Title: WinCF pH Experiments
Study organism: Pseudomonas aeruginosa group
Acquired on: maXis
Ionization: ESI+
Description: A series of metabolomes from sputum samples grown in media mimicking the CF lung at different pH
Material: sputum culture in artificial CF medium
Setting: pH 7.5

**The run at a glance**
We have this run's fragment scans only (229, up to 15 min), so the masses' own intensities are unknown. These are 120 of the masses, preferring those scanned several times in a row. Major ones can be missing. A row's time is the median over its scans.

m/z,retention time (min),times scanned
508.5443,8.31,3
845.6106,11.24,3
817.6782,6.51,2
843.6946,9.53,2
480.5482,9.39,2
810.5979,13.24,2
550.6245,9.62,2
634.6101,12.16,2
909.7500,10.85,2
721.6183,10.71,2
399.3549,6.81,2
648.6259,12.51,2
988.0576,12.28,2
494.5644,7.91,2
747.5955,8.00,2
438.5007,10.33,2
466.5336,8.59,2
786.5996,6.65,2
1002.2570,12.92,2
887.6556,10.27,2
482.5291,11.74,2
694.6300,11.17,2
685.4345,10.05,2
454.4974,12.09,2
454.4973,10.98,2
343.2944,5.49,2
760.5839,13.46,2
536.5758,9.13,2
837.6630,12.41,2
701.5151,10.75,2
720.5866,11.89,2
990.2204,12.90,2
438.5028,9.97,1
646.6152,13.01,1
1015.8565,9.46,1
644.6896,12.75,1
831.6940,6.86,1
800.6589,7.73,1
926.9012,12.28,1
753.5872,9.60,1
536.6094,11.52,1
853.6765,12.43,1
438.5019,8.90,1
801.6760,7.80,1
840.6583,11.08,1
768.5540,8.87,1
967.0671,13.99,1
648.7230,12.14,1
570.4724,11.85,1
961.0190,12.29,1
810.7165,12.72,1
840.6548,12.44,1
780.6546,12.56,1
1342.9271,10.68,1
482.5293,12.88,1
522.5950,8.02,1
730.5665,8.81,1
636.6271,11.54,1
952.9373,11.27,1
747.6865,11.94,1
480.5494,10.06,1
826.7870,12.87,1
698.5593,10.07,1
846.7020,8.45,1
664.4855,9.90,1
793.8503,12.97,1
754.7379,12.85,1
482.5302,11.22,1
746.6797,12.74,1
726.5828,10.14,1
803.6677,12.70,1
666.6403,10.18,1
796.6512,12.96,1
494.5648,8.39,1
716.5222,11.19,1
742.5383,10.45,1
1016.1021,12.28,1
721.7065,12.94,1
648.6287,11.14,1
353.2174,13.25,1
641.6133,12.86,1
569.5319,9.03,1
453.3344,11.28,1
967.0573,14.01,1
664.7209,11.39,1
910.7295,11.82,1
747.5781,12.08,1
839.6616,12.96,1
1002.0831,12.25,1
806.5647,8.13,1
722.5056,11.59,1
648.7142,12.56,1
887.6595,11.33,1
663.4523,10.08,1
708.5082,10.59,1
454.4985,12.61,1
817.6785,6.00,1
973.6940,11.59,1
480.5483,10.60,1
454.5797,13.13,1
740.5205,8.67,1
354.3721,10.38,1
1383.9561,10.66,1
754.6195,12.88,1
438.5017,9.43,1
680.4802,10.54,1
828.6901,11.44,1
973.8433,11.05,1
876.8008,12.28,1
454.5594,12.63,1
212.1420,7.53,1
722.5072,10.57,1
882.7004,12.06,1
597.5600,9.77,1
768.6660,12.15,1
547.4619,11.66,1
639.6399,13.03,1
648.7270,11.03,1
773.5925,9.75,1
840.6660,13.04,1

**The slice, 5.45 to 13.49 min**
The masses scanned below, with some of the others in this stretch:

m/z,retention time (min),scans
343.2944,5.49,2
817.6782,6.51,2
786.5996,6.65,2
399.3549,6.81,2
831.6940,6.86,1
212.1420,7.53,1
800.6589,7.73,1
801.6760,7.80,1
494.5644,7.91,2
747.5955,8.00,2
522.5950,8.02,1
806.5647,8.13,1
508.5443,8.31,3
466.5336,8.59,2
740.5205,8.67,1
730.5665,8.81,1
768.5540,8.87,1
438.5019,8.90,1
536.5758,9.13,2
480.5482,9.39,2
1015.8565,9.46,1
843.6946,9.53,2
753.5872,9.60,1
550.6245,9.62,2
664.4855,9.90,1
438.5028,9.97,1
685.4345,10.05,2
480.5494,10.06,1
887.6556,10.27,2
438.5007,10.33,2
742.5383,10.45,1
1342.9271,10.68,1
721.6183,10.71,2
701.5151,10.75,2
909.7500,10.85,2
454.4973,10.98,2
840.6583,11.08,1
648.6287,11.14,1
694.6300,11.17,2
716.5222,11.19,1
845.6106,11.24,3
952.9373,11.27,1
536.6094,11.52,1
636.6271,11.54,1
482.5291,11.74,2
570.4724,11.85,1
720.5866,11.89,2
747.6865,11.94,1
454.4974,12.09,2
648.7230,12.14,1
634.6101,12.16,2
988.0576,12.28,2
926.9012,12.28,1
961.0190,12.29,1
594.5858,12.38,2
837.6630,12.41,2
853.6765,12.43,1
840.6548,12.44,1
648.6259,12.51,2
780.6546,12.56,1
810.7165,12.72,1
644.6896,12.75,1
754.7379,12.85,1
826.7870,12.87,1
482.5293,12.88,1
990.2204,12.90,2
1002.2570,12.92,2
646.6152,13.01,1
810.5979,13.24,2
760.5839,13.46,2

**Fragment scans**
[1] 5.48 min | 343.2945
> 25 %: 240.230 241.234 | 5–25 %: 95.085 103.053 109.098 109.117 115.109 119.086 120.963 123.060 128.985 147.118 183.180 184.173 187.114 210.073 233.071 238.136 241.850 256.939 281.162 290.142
The ion is C19H39N2O3+.

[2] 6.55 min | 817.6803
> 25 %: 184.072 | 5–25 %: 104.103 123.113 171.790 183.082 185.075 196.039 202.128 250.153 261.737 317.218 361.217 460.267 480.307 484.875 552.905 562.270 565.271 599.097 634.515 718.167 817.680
Likely the lipid PC O-38:2 (C46H90NO7P, [M+NH4]+). Estimated probability 0.74.
Fragment ions:
  480.307 C23H47NO7P+
  634.515 C35H73NO6P+
  817.680 precursor

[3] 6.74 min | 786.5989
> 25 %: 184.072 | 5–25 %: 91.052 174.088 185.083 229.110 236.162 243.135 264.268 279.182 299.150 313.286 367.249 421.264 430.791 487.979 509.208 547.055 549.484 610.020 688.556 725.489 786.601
[M+H]+ of PC 36:2, C44H84NO8P (rule-based lipid annotation).
Fragment ions:
  185.083 C12H11NO+•
  229.110 C14H15NO2+•
  243.135 C9H24O5P+
  264.268 C18H34N+
  279.182 C16H25NO3+•
  367.249 C21H35O5+
  549.484 C35H65O4+
  688.556 C43H77O4P+•
  786.601 precursor

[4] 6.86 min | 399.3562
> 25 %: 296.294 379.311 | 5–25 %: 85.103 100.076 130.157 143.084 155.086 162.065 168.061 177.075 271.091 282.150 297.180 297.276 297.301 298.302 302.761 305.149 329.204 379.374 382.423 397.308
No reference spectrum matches. No confident formula. Fragments with one fitting formula: 155.086 C12H11+, 100.076 C5H10NO+.

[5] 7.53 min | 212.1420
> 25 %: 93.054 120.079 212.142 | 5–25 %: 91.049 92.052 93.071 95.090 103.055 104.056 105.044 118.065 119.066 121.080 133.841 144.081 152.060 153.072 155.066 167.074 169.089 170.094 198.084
Ion formula probably C15H18N+. This spectrum alone may not be enough to confirm it. Much of the strong signal is not assigned to this ion.

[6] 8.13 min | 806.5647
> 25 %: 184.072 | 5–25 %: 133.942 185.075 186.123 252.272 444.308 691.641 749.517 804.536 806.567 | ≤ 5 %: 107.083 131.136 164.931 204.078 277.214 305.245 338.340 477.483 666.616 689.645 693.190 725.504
PC 38:6, C46H80NO8P, [M+H]+; phosphatidylcholine by its class-specific fragments.
Fragment ions:
  204.078 C8H15NO3P+
  338.340 C22H44NO+
  666.616 C45H80NO2+
  806.567 precursor

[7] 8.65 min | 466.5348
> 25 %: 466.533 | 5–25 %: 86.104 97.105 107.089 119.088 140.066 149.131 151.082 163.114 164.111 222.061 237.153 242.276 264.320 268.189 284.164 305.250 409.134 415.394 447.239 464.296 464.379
Ion formula probably C32H68N+.

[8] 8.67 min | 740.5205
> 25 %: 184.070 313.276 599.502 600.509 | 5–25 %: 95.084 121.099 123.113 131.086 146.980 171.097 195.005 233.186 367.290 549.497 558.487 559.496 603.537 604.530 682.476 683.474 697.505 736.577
The ion is C41H75NO8P+. Estimated probability 0.96.
Fragment ions:
  131.086 C10H11+
  195.005 C5H8O6P+
  313.276 C22H35N+•
  549.497 C32H70O4P+
  558.487 C36H64NO3+
  599.502 C39H67O4+
  600.509 C35H71NO4P+
  603.537 C39H71O4+
  604.530 C38H70NO4+
  682.476 C38H69NO7P+
  697.505 C39H72NO7P+•

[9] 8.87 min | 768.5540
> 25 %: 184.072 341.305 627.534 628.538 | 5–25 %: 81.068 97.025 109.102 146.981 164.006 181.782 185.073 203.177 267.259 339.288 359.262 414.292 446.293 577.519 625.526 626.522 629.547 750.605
The ion is C43H79NO8P+. Estimated probability 0.97. Likely class: Glycerophospholipids.
Fragment ions:
  339.288 C21H39O3+
  341.305 C21H41O3+
  577.519 C37H69O4+
  626.522 C37H73NO4P+
  627.534 C41H71O4+
  629.547 C41H73O4+

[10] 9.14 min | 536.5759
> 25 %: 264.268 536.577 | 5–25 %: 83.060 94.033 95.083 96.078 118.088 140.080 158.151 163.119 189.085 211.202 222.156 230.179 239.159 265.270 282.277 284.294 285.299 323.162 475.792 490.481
Ion formula probably C36H74NO+.

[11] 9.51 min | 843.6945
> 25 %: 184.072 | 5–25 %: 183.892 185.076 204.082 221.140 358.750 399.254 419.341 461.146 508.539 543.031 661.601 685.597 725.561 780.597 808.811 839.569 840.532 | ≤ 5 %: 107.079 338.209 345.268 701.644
Likely the lipid PC O-40:3 (C48H92NO7P, [M+NH4]+). Estimated probability 0.74.

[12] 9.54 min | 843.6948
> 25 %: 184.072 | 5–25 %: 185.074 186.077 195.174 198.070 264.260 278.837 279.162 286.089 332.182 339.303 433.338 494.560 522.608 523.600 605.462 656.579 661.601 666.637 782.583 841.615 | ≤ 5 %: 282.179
Likely the lipid PC O-40:3 (C48H92NO7P, [M+NH4]+). Estimated probability 0.74.
Fragment ions:
  195.174 C13H23O+
  332.182 C12H31NO7P+
  339.303 C25H39+
  605.462 C32H66N2O6P+
  666.637 C42H84NO4+

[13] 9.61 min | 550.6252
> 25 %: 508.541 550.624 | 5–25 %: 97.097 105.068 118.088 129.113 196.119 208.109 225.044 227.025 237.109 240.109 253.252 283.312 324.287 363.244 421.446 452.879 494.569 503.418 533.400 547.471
Ion formula probably C38H80N+. This scan alone may not settle the call. Much of the strong signal is not assigned to this ion.

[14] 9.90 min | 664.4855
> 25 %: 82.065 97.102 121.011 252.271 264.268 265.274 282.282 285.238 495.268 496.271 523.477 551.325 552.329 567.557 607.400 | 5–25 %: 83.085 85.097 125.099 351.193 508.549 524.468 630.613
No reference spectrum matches. No confident formula. Fragments with one fitting formula: 97.102 C7H13+, 83.085 C6H11+, 82.065 C5H8N+.

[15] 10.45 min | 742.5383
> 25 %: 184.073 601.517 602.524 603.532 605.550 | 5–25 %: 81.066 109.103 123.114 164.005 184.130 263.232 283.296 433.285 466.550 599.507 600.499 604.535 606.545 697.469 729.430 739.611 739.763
The ion is C41H77NO8P+. Estimated probability 0.99.
Fragment ions:
  599.507 C39H67O4+
  600.499 C38H66NO4+
  601.517 C39H69O4+
  602.524 C35H73NO4P+
  603.532 C39H71O4+
  605.550 C39H73O4+
  606.545 C38H72NO4+

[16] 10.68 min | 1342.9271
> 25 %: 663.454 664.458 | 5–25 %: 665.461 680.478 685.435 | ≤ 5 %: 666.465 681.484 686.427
Ion formula probably C84H130NO8P2+. This ion alone may not settle the call. Much of the strong signal is not assigned to this ion.

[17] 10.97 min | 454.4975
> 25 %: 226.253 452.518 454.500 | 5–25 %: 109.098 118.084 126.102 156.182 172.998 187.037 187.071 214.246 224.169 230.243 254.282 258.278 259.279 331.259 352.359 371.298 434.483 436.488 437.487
The ion is C30H64NO+. This scan alone may not settle the call.

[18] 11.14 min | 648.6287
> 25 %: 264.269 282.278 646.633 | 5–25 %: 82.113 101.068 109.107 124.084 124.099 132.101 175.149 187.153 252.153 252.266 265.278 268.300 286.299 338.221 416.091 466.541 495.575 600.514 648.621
[M+H]+ of Cer 18:1;O2/24:1, C42H81NO3 (rule-based lipid annotation).
Fragment ions:
  132.101 C6H14NO2+
  264.269 C18H34N+
  268.300 C18H38N+
  282.278 C18H36NO+
  648.621 precursor

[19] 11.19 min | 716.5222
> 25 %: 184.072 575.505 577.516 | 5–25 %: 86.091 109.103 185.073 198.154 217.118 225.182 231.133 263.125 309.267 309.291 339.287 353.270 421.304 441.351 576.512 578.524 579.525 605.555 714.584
The ion is C39H75NO8P+. Estimated probability 0.98.
Fragment ions:
  339.287 C21H39O3+
  421.304 C22H46O5P+
  441.351 C26H50O3P+
  575.505 C37H67O4+
  576.512 C33H71NO4P+
  577.516 C37H69O4+

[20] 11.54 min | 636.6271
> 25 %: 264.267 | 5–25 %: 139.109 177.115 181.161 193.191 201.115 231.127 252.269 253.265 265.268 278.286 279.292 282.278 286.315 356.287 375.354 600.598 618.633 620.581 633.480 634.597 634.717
[M+H]+ of Cer 18:1;O2/23:0, C41H81NO3 (rule-based lipid annotation).
Fragment ions:
  252.269 C17H34N+
  264.267 C18H34N+
  282.278 C18H36NO+

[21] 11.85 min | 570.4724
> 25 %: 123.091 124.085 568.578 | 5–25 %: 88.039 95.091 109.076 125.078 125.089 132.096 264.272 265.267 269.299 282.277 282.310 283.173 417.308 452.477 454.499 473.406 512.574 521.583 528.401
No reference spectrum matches. No confident formula. Fragments with one fitting formula: 123.091 C7H11N2+, 109.076 C6H9N2+, 88.039 C3H6NO2+.

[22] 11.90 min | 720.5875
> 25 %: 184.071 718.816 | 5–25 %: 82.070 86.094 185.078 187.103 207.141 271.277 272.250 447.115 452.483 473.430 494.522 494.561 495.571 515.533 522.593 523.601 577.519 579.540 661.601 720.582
Ion formula probably C40H83NO7P+.

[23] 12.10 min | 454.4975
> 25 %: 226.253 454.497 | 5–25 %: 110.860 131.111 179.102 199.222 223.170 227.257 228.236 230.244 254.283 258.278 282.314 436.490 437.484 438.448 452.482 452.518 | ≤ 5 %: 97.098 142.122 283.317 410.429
Ion formula probably C30H64NO+.

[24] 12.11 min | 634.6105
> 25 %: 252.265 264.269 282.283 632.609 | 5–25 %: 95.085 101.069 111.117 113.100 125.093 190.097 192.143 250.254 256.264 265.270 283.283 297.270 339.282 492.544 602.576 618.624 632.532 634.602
Ion formula probably C41H80NO3+. Much of the strong signal is not assigned to this ion.

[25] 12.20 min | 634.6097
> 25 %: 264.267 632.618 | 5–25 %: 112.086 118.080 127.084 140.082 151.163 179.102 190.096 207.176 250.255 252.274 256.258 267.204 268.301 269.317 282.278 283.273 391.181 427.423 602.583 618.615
Fragments are those of a ceramide. Mass fits Cer 18:1;O2/23:1, C41H79NO3, as [M+H]+.
Fragment ions:
  264.267 C18H34N+
  268.301 C18H38N+
  282.278 C18H36NO+
  602.583 C40H76NO2+

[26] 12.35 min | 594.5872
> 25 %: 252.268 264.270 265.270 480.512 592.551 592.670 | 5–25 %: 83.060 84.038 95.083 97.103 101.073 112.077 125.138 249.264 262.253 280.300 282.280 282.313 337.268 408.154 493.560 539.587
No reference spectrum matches. No confident formula. Fragments with one fitting formula: 83.060 C4H7N2+.

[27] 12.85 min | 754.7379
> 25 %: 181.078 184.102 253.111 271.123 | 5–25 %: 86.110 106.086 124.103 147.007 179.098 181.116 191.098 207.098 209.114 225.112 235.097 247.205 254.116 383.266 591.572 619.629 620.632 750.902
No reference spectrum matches. No confident formula. Fragments with one fitting formula: 106.086 C4H12NO2+.

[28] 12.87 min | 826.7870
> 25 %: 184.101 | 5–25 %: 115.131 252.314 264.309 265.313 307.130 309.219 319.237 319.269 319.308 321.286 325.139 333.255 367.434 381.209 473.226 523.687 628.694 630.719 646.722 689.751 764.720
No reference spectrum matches. No confident formula. Mass differences fit C6H12O6 to 646.722.

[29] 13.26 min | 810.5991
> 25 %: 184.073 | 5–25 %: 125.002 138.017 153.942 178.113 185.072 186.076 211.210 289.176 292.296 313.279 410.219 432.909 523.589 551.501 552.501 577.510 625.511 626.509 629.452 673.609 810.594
Likely the lipid PC 38:4 (C46H84NO8P, [M+H]+). Estimated probability 0.81.
Fragment ions:
  551.501 C35H67O4+
  626.509 C33H73NO7P+
  629.452 C35H66O7P+
  673.609 C44H81O4+
  810.594 precursor

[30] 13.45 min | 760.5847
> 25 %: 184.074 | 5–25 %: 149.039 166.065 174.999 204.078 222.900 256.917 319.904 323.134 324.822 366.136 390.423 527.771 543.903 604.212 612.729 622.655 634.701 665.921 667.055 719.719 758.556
Fragments are those of a phosphatidylcholine. Mass fits PC 34:1, C42H82NO8P, as [M+H]+.
Fragment ions:
  166.065 C12H8N+
  174.999 C2H8O7P+
  204.078 C8H15NO3P+

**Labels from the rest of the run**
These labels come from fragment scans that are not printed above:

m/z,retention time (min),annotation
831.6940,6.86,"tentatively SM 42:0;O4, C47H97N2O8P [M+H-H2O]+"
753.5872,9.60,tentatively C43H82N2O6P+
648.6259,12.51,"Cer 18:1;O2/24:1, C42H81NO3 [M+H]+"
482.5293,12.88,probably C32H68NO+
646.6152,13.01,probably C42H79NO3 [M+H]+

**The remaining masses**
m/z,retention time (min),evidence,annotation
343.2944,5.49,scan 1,probably C19H39N2O3+
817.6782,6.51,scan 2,"likely PC O-38:2, C46H90NO7P [M+NH4]+"
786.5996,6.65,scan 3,"PC 36:2, C44H84NO8P [M+H]+"
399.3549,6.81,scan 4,unlabelled
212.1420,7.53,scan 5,tentatively C15H18N+ (the spectrum may be mixed)
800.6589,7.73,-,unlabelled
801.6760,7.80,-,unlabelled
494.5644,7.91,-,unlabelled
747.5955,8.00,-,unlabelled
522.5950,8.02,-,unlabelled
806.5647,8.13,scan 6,"PC 38:6, C46H80NO8P [M+H]+"
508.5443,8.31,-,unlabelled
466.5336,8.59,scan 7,tentatively C32H68N+
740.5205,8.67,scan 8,C41H75NO8P+
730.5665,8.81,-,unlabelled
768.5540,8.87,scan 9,C43H79NO8P+
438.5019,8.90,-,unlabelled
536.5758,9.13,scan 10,tentatively C36H74NO+
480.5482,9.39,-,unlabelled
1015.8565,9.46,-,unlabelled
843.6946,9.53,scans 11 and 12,"likely PC O-40:3, C48H92NO7P [M+NH4]+"
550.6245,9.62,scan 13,tentatively C38H80N+ (the spectrum may be mixed)
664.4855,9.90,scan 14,unlabelled
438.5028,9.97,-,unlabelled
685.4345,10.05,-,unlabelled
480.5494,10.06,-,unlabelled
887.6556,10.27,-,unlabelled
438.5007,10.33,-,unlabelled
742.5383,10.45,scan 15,C41H77NO8P+
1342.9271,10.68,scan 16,tentatively C84H130NO8P2+ (the spectrum may be mixed)
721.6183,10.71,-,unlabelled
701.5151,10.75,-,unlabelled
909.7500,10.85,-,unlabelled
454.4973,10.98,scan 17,probably C30H64NO+
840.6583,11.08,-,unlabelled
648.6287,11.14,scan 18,"Cer 18:1;O2/24:1, C42H81NO3 [M+H]+"
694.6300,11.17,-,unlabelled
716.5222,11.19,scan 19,C39H75NO8P+
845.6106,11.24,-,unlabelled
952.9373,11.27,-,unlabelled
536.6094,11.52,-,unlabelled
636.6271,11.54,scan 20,"Cer 18:1;O2/23:0, C41H81NO3 [M+H]+"
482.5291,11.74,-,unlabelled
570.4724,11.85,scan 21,unlabelled
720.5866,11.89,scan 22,tentatively C40H83NO7P+
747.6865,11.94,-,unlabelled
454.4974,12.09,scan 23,tentatively C30H64NO+
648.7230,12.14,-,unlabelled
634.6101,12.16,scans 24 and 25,"Cer 18:1;O2/23:1, C41H79NO3 [M+H]+"
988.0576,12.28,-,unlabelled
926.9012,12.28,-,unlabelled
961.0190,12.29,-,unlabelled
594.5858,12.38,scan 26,unlabelled
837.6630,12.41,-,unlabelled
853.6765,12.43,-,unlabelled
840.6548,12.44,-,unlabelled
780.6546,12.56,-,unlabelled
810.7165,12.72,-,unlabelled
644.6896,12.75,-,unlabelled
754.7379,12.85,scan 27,unlabelled
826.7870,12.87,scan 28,unlabelled
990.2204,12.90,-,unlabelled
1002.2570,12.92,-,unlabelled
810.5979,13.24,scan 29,"likely PC 38:4, C46H84NO8P [M+H]+"
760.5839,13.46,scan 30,"PC 34:1, C42H82NO8P [M+H]+"